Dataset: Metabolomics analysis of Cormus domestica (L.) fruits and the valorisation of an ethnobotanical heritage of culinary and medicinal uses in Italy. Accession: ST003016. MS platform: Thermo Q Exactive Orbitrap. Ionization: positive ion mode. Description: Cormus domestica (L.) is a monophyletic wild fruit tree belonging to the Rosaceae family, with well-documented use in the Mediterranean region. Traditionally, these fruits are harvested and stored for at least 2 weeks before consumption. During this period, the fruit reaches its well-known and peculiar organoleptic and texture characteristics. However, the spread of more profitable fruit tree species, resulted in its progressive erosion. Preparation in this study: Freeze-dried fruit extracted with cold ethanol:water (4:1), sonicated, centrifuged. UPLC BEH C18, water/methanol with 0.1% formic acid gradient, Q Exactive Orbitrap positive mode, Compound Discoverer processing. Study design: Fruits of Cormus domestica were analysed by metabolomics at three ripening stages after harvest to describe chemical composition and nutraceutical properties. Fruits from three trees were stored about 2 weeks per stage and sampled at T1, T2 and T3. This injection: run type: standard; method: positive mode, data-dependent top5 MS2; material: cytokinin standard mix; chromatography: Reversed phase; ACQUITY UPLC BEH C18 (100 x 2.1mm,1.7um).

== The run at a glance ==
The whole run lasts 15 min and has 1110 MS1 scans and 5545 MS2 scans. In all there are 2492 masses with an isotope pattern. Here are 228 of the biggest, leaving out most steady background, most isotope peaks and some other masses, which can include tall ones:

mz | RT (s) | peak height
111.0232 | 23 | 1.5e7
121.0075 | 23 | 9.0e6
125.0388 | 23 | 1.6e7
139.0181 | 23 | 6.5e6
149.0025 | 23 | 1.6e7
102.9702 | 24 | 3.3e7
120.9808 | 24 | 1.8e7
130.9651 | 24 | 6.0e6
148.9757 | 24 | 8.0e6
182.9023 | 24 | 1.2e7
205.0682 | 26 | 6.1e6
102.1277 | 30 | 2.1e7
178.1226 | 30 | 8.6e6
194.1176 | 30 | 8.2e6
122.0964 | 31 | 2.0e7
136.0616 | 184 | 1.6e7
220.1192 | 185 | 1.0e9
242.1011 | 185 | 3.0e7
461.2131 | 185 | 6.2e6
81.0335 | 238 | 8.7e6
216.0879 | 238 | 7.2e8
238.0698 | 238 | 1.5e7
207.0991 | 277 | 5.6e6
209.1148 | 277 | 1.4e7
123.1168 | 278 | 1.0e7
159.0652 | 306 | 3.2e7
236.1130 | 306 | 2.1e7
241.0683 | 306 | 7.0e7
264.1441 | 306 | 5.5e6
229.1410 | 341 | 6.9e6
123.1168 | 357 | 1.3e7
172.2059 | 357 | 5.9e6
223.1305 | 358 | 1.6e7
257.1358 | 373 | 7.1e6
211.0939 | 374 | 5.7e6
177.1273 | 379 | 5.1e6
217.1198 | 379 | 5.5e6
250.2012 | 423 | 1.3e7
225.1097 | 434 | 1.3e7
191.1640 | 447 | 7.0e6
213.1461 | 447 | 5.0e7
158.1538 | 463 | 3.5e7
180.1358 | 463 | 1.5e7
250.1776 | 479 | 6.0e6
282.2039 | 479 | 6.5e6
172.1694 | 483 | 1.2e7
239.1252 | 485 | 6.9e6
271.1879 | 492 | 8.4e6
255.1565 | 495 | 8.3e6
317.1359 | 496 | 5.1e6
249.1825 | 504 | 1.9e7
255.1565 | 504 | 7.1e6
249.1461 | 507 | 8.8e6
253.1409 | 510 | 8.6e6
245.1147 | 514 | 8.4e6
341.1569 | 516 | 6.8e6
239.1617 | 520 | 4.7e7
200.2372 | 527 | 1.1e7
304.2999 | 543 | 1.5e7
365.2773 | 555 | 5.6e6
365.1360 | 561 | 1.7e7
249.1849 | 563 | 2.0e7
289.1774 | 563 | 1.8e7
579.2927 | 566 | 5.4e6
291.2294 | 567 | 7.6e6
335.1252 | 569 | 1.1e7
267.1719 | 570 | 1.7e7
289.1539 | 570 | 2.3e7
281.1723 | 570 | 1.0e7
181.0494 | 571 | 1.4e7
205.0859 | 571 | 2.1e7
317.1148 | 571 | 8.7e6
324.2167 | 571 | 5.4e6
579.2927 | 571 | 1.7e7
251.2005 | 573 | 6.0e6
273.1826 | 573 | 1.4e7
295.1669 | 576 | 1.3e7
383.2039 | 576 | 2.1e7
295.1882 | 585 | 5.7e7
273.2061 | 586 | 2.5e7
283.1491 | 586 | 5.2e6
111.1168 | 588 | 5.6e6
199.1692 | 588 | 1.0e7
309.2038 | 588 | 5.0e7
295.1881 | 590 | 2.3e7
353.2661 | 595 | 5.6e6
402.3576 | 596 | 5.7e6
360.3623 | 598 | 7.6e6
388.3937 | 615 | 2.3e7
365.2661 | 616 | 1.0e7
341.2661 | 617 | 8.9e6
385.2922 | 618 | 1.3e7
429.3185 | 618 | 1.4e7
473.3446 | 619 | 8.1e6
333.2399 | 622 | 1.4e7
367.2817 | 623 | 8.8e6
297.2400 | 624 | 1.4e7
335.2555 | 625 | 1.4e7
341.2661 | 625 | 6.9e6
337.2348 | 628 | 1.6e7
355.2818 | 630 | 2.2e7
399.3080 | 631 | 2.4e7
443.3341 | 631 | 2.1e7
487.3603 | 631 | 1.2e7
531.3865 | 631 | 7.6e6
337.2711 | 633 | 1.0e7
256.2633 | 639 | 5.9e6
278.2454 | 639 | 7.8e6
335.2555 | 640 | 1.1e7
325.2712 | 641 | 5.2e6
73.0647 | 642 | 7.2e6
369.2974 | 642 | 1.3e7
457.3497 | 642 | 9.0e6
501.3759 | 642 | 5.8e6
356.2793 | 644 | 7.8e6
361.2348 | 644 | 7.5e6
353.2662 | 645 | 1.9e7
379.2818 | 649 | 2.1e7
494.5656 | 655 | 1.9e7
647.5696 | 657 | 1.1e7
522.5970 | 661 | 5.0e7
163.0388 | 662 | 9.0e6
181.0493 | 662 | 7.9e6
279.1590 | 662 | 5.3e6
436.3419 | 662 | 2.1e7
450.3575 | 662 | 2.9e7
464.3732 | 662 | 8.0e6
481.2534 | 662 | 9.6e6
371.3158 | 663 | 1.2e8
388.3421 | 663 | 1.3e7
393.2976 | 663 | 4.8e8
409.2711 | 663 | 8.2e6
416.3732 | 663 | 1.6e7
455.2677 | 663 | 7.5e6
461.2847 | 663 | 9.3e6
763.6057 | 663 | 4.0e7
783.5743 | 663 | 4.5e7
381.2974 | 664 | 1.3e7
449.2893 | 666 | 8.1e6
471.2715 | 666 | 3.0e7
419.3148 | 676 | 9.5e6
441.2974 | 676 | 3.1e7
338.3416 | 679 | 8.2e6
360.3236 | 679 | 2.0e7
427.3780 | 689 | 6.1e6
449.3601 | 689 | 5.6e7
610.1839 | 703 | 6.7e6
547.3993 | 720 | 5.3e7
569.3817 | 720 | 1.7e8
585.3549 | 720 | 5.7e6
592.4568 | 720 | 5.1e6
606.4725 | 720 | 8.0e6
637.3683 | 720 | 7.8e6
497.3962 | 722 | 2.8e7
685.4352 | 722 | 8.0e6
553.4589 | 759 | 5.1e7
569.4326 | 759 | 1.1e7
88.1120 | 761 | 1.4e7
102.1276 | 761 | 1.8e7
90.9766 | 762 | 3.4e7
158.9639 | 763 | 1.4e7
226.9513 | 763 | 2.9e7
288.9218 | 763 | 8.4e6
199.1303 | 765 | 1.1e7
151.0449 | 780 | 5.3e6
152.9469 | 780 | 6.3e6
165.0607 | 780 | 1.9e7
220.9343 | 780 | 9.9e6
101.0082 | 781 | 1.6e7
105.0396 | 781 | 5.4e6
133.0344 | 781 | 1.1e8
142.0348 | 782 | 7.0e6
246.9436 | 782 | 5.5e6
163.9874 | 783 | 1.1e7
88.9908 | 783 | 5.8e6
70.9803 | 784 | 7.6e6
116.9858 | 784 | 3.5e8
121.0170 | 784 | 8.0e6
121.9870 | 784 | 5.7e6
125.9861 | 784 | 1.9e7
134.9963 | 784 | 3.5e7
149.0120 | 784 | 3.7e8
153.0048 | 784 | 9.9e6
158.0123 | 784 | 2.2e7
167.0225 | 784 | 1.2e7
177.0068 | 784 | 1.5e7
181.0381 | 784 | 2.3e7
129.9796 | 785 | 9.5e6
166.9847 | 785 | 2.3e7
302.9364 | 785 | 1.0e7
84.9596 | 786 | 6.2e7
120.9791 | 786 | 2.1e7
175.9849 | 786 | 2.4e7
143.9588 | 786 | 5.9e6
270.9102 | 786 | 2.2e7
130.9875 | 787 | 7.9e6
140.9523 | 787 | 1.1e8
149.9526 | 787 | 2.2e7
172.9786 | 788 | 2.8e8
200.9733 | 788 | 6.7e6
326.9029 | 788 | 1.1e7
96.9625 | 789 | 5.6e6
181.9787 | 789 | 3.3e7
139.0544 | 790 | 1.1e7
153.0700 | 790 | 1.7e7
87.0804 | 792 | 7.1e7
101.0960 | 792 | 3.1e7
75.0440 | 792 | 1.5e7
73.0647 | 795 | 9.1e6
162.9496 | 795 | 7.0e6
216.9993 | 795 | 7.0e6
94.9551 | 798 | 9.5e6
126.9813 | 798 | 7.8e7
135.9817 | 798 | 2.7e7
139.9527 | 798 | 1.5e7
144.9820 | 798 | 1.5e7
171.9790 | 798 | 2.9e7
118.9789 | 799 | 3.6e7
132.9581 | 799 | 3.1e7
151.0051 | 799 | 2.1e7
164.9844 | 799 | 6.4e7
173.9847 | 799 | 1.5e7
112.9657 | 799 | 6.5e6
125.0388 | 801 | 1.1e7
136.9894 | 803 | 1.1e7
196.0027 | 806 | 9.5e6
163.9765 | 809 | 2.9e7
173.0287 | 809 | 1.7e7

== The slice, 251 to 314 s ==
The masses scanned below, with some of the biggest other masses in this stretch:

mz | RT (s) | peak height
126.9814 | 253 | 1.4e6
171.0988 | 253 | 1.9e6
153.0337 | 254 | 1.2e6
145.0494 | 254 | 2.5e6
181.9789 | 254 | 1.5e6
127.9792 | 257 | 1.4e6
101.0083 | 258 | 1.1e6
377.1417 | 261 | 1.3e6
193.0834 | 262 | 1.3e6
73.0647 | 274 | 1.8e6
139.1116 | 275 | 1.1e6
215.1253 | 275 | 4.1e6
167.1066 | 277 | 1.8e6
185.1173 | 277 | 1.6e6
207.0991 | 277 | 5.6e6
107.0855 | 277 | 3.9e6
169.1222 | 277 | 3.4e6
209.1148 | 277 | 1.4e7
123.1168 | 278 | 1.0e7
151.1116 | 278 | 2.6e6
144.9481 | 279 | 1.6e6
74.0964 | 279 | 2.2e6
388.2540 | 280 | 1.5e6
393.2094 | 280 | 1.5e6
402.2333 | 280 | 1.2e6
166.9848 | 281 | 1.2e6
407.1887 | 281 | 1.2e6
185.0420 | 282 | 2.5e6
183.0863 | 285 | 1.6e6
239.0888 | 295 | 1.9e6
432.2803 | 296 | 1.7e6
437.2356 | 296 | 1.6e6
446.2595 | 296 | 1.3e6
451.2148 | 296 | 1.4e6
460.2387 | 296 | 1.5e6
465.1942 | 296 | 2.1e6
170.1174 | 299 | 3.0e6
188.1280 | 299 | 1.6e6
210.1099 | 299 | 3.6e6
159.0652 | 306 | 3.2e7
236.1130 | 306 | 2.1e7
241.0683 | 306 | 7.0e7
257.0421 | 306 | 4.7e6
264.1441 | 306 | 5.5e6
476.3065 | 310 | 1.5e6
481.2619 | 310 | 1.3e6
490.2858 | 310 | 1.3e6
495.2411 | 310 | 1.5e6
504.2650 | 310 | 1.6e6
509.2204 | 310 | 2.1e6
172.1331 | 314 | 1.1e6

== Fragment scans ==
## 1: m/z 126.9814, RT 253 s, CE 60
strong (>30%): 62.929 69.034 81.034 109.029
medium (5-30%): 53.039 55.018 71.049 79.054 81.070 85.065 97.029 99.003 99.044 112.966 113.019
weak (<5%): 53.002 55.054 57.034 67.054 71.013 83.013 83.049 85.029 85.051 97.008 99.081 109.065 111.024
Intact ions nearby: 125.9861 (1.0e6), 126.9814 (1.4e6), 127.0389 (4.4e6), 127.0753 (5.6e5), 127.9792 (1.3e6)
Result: Probably not a sample metabolite as such: copper adduct ion, CuC2H8O2+. This scan alone may not settle the call. The spectrum may be mixed.

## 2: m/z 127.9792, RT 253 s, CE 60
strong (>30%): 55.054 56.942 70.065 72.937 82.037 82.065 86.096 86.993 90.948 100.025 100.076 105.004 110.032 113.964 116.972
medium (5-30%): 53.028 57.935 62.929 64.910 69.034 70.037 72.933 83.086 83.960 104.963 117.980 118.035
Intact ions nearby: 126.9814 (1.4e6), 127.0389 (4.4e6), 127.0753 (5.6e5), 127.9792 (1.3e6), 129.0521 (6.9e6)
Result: No confident formula. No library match.

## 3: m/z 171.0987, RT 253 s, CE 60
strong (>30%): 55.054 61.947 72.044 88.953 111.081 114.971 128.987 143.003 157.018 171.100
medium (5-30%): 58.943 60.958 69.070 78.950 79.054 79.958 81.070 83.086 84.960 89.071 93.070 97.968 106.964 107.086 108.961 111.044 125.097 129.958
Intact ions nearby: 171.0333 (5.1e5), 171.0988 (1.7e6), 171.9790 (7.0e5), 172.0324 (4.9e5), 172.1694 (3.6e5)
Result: No confident formula. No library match.

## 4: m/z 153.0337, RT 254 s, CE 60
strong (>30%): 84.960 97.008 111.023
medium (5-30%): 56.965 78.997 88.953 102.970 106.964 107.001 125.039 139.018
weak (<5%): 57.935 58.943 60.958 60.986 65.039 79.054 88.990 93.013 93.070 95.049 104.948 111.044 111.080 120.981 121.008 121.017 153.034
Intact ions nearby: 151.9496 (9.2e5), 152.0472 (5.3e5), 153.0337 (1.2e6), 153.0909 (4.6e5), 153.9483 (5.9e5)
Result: Precursor loses C2H2O to 111.023. No confident formula. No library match. The spectrum may be mixed.

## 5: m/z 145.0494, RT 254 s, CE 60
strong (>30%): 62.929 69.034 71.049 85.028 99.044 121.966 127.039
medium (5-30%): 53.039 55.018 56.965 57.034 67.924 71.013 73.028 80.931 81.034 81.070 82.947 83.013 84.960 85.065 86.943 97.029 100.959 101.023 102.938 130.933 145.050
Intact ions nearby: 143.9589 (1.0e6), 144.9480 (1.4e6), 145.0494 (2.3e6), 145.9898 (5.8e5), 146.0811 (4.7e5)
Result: The ion is C6H9O4+.
Peak formulas, by exact mass:
53.039 = C4H5+ (loss of C2H4O4)
55.018 = C3H3O+ (loss of C3H6O3)
57.034 = C3H5O+ (loss of C3H4O3)
69.034 = C4H5O+ (loss of C2H4O3)
71.013 = C3H3O2+ (loss of C3H6O2)
71.049 = C4H7O+ (loss of C2H2O3)
73.028 = C3H5O2+ (loss of C3H4O2)
81.034 = C5H5O+ (loss of CH2O2 + H2O)
83.013 = C4H3O2+ (loss of C2H6O2)
85.028 = C4H5O2+ (loss of C2H4O2)
97.029 = C5H5O2+ (loss of CH4O2)
99.044 = C5H7O2+ (loss of CH2O2)
101.023 = C4H5O3+ (loss of C2H4O)
127.039 = C6H7O3+ (loss of H2O)
145.050 = C6H9O4+ precursor

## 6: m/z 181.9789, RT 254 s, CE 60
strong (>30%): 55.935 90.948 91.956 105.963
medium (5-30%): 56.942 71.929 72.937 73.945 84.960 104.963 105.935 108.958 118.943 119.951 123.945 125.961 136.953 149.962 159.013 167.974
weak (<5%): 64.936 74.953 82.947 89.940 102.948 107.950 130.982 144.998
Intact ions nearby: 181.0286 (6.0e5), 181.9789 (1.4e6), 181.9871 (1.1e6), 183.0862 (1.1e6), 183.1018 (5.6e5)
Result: Reads as inorganic or metal-containing ion. The spectrum may be mixed.

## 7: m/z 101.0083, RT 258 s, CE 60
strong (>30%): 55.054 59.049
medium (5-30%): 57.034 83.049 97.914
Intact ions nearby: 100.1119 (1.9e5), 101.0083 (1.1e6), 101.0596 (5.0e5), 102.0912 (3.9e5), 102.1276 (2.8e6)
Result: No confident formula. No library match.

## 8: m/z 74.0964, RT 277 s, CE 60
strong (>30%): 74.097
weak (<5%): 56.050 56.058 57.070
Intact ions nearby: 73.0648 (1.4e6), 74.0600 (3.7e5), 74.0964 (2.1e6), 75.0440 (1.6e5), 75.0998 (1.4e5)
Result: The ion is C4H12N+.

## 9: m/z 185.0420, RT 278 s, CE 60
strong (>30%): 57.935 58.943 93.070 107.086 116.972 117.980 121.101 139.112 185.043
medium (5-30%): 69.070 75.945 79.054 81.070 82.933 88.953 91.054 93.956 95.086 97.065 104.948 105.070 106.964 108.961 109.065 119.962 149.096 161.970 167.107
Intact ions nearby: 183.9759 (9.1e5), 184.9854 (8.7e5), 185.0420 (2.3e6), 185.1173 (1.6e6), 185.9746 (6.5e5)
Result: Ion formula probably C6H10NaO5+. Some main peaks are unassigned, so the spectrum may be mixed. The spectrum may be mixed.

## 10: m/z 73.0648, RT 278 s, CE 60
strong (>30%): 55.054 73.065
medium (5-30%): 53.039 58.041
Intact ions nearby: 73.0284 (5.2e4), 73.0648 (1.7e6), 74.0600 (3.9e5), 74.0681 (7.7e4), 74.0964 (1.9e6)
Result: Ion C4H9O+, likely [M+H]+ of C4H8O; structure open. Class: Organooxygen compounds.
Peak formulas, by exact mass:
55.054 = C4H7+ (loss of H2O)
73.065 = C4H9O+ precursor
Ranked candidates for C4H8O [M+H]+:
Butanone, CCC(C)=O, p=0.29
2-methylpropanal, CC(C)C=O, p=0.11
not listed, p=0.60

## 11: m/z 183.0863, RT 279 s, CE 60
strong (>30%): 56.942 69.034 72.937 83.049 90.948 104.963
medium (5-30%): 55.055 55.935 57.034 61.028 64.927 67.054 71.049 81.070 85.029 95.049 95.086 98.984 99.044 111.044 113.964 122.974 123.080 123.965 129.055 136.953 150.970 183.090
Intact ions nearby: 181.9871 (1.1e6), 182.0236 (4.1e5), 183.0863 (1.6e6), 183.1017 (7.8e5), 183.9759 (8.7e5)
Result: The ion is C6H15O6+. This scan alone may not settle the call. Some main peaks are unassigned, so the spectrum may be mixed. The spectrum may be mixed.

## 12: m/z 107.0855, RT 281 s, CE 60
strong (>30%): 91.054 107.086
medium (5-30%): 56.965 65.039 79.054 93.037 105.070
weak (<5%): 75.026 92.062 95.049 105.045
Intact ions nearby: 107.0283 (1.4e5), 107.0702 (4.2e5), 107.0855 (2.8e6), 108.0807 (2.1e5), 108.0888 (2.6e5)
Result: The ion is C8H11+.
Peak formulas, by exact mass:
65.039 = C5H5+ (loss of C3H6)
79.054 = C6H7+ (loss of C2H4)
91.054 = C7H7+ (loss of CH4)
107.086 = C8H11+ precursor

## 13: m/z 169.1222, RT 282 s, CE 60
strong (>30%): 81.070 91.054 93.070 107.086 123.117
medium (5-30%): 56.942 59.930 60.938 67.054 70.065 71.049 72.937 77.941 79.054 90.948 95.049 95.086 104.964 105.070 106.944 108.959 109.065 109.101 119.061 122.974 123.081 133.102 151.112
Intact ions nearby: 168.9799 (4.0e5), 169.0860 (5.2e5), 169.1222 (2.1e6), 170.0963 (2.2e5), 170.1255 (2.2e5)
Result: Ion C10H17O2+, likely [M+H]+ of C10H16O2; structure open.
Peak formulas, by exact mass:
67.054 = C5H7+
71.049 = C4H7O+ (loss of C6H10O)
79.054 = C6H7+ (loss of C4H10O2)
81.070 = C6H9+ (loss of C4H8O2)
91.054 = C7H7+
93.070 = C7H9+ (loss of C3H8O2)
95.049 = C6H7O+ (loss of C4H10O)
95.086 = C7H11+ (loss of C3H6O2)
105.070 = C8H9+
107.086 = C8H11+ (loss of C2H6O2)
109.065 = C7H9O+ (loss of C3H8O)
109.101 = C8H13+ (loss of C2H4O2)
123.081 = C8H11O+ (loss of C2H6O)
123.117 = C9H15+ (loss of CH2O2)
133.102 = C10H13+ (loss of 2 H2O)
151.112 = C10H15O+ (loss of H2O)

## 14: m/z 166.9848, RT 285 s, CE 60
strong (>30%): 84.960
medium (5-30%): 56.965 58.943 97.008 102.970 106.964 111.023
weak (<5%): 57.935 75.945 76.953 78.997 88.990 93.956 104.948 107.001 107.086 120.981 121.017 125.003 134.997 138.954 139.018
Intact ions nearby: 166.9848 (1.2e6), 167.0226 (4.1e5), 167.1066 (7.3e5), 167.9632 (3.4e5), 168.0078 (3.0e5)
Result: Reads as inorganic or metal-containing ion. The spectrum may be mixed.

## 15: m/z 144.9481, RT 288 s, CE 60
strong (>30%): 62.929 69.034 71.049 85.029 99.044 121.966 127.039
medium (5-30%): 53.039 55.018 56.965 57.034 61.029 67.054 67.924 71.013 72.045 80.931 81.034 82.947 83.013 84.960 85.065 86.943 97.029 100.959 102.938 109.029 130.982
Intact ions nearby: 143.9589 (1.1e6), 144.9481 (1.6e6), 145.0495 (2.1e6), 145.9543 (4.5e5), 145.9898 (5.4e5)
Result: Reads as inorganic or metal-containing ion. This scan alone may not settle the call. The spectrum may be mixed.

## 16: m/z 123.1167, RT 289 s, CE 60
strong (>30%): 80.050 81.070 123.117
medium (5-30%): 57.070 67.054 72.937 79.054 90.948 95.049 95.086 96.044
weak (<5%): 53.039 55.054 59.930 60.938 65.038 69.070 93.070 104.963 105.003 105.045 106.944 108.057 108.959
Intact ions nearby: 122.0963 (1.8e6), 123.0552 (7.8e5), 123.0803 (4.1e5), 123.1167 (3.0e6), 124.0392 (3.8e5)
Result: The ion is C9H15+.
Peak formulas, by exact mass:
57.070 = C4H9+ (loss of C5H6)
67.054 = C5H7+ (loss of C4H8)
79.054 = C6H7+ (loss of C3H8)
81.070 = C6H9+ (loss of C3H6)
95.086 = C7H11+ (loss of C2H4)
123.117 = C9H15+ precursor

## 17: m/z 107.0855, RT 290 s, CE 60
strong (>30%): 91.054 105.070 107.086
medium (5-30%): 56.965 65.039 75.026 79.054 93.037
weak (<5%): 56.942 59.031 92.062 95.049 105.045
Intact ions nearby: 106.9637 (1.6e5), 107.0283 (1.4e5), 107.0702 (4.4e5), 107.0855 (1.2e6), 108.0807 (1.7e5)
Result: The ion is C8H11+.
Peak formulas, by exact mass:
65.039 = C5H5+ (loss of C3H6)
79.054 = C6H7+ (loss of C2H4)
91.054 = C7H7+ (loss of CH4)
107.086 = C8H11+ precursor
Ranked candidates for C8H12O [M+H-H2O]+:
2,5-dimethylcyclohexa-2,4-dien-1-ol, CC1=CC=C(C)C(O)C1, p=0.07
1,5-dimethylcyclohexa-2,4-dien-1-ol, CC1=CC=CC(C)(O)C1, p=0.06
1,4-dimethylcyclohexa-2,4-dien-1-ol, CC1=CCC(C)(O)C=C1, p=0.05
not listed, p=0.82

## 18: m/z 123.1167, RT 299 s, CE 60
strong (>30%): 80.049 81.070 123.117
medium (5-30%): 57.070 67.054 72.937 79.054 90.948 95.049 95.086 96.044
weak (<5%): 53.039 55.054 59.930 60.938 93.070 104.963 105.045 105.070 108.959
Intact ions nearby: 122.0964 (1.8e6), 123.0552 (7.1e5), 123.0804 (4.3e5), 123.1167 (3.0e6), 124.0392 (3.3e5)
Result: The ion is C9H15+.
Peak formulas, by exact mass:
55.054 = C4H7+ (loss of C5H8)
57.070 = C4H9+ (loss of C5H6)
67.054 = C5H7+ (loss of C4H8)
79.054 = C6H7+ (loss of C3H8)
81.070 = C6H9+ (loss of C3H6)
93.070 = C7H9+ (loss of C2H6)
95.086 = C7H11+ (loss of C2H4)
123.117 = C9H15+ precursor

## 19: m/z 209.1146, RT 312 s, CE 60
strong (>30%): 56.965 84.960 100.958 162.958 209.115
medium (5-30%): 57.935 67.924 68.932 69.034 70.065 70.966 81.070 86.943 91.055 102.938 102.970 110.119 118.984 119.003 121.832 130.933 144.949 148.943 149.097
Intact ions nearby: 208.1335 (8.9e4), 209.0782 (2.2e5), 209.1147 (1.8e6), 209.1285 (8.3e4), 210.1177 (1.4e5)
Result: Reads as inorganic or metal-containing ion.

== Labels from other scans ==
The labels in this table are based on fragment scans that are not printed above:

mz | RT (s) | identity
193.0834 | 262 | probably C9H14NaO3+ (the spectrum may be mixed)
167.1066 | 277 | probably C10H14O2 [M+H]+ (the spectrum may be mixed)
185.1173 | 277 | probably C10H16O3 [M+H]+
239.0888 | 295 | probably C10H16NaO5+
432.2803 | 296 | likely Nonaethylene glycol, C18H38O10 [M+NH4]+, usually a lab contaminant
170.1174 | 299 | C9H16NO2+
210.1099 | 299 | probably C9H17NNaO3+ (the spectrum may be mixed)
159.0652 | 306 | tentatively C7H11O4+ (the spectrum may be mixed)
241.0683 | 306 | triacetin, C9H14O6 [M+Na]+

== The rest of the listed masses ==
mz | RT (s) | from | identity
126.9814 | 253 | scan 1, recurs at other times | probably a copper adduct ion (perhaps background, or a peak's tail)
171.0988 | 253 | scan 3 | unlabelled
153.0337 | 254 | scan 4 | unlabelled
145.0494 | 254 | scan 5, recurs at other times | C6H9O4+ (perhaps background, or a peak's tail)
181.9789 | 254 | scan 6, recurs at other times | probably an inorganic or metal-containing ion (perhaps background, or a peak's tail)
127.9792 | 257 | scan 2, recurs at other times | unlabelled (perhaps background, or a peak's tail)
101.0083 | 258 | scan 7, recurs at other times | unlabelled (perhaps background, or a peak's tail)
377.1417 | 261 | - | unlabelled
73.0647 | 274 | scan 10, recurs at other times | probably C4H8O [M+H]+ (perhaps background, or a peak's tail)
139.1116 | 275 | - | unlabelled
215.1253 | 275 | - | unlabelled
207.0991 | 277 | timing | probably [M+Na]+ of the molecule that gives 185.1173 (C10H16O3)
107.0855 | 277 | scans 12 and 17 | C8H11+
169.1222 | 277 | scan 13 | probably C10H16O2 [M+H]+
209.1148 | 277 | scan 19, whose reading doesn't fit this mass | unlabelled
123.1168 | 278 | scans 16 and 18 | C9H15+
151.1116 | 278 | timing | probably [M+H-H2O]+ of the molecule that gives 169.1222 (C10H16O2)
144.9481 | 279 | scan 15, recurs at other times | probably an inorganic or metal-containing ion (perhaps background, or a peak's tail)
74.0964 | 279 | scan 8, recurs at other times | probably C4H12N+ (perhaps background, or a peak's tail)
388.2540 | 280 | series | probably a PEG-type polymer or detergent, one of a series 44.026 Da apart in neutral mass
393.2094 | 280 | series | probably a PEG-type polymer or detergent, one of a series 44.026 Da apart in neutral mass
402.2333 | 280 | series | probably a PEG-type polymer or detergent, one of a series 44.026 Da apart in neutral mass
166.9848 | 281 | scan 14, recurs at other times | probably an inorganic or metal-containing ion (perhaps background, or a peak's tail)
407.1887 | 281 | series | probably a PEG-type polymer or detergent, one of a series 44.026 Da apart in neutral mass
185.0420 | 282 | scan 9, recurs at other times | tentatively C6H10NaO5+ (the spectrum may be mixed) (perhaps background, or a peak's tail)
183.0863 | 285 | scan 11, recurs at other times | probably C6H15O6+ (the spectrum may be mixed) (perhaps background, or a peak's tail)
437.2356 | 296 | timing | probably [M+Na]+ of the molecule that gives 432.2803 (likely Nonaethylene glycol), usually a lab contaminant
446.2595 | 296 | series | probably a PEG-type polymer or detergent, one of a series 44.026 Da apart in neutral mass
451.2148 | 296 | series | probably a PEG-type polymer or detergent, one of a series 44.026 Da apart in neutral mass
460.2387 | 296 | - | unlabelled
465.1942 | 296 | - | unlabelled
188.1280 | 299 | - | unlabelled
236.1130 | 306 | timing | probably [M+NH4]+ of the molecule that gives 241.0683 (triacetin)
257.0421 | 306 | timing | probably [M+K]+ of the molecule that gives 241.0683 (triacetin)
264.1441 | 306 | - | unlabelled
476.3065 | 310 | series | probably a PEG-type polymer or detergent, one of a series 44.026 Da apart in neutral mass
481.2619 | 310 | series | probably a PEG-type polymer or detergent, one of a series 44.026 Da apart in neutral mass
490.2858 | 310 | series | probably a PEG-type polymer or detergent, one of a series 44.026 Da apart in neutral mass
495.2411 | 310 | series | probably a PEG-type polymer or detergent, one of a series 44.026 Da apart in neutral mass
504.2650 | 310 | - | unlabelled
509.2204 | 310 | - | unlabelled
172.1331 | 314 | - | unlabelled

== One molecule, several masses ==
- At 277 s, 2 masses probably come from one molecule, C10H16O3: 185.1173 [M+H]+ and 207.0991 [M+Na]+.
- At 277 s, 2 masses probably come from one molecule, C10H16O2: 169.1222 [M+H]+ and 151.1116 [M+H-H2O]+.
- At 296 s, 2 masses probably come from one molecule, likely Nonaethylene glycol (C18H38O10), usually a lab contaminant: 432.2803 [M+NH4]+ and 437.2356 [M+Na]+.
- At 306 s, 3 masses probably come from one molecule, triacetin (C9H14O6): 241.0683 [M+Na]+, 236.1130 [M+NH4]+ and 257.0421 [M+K]+.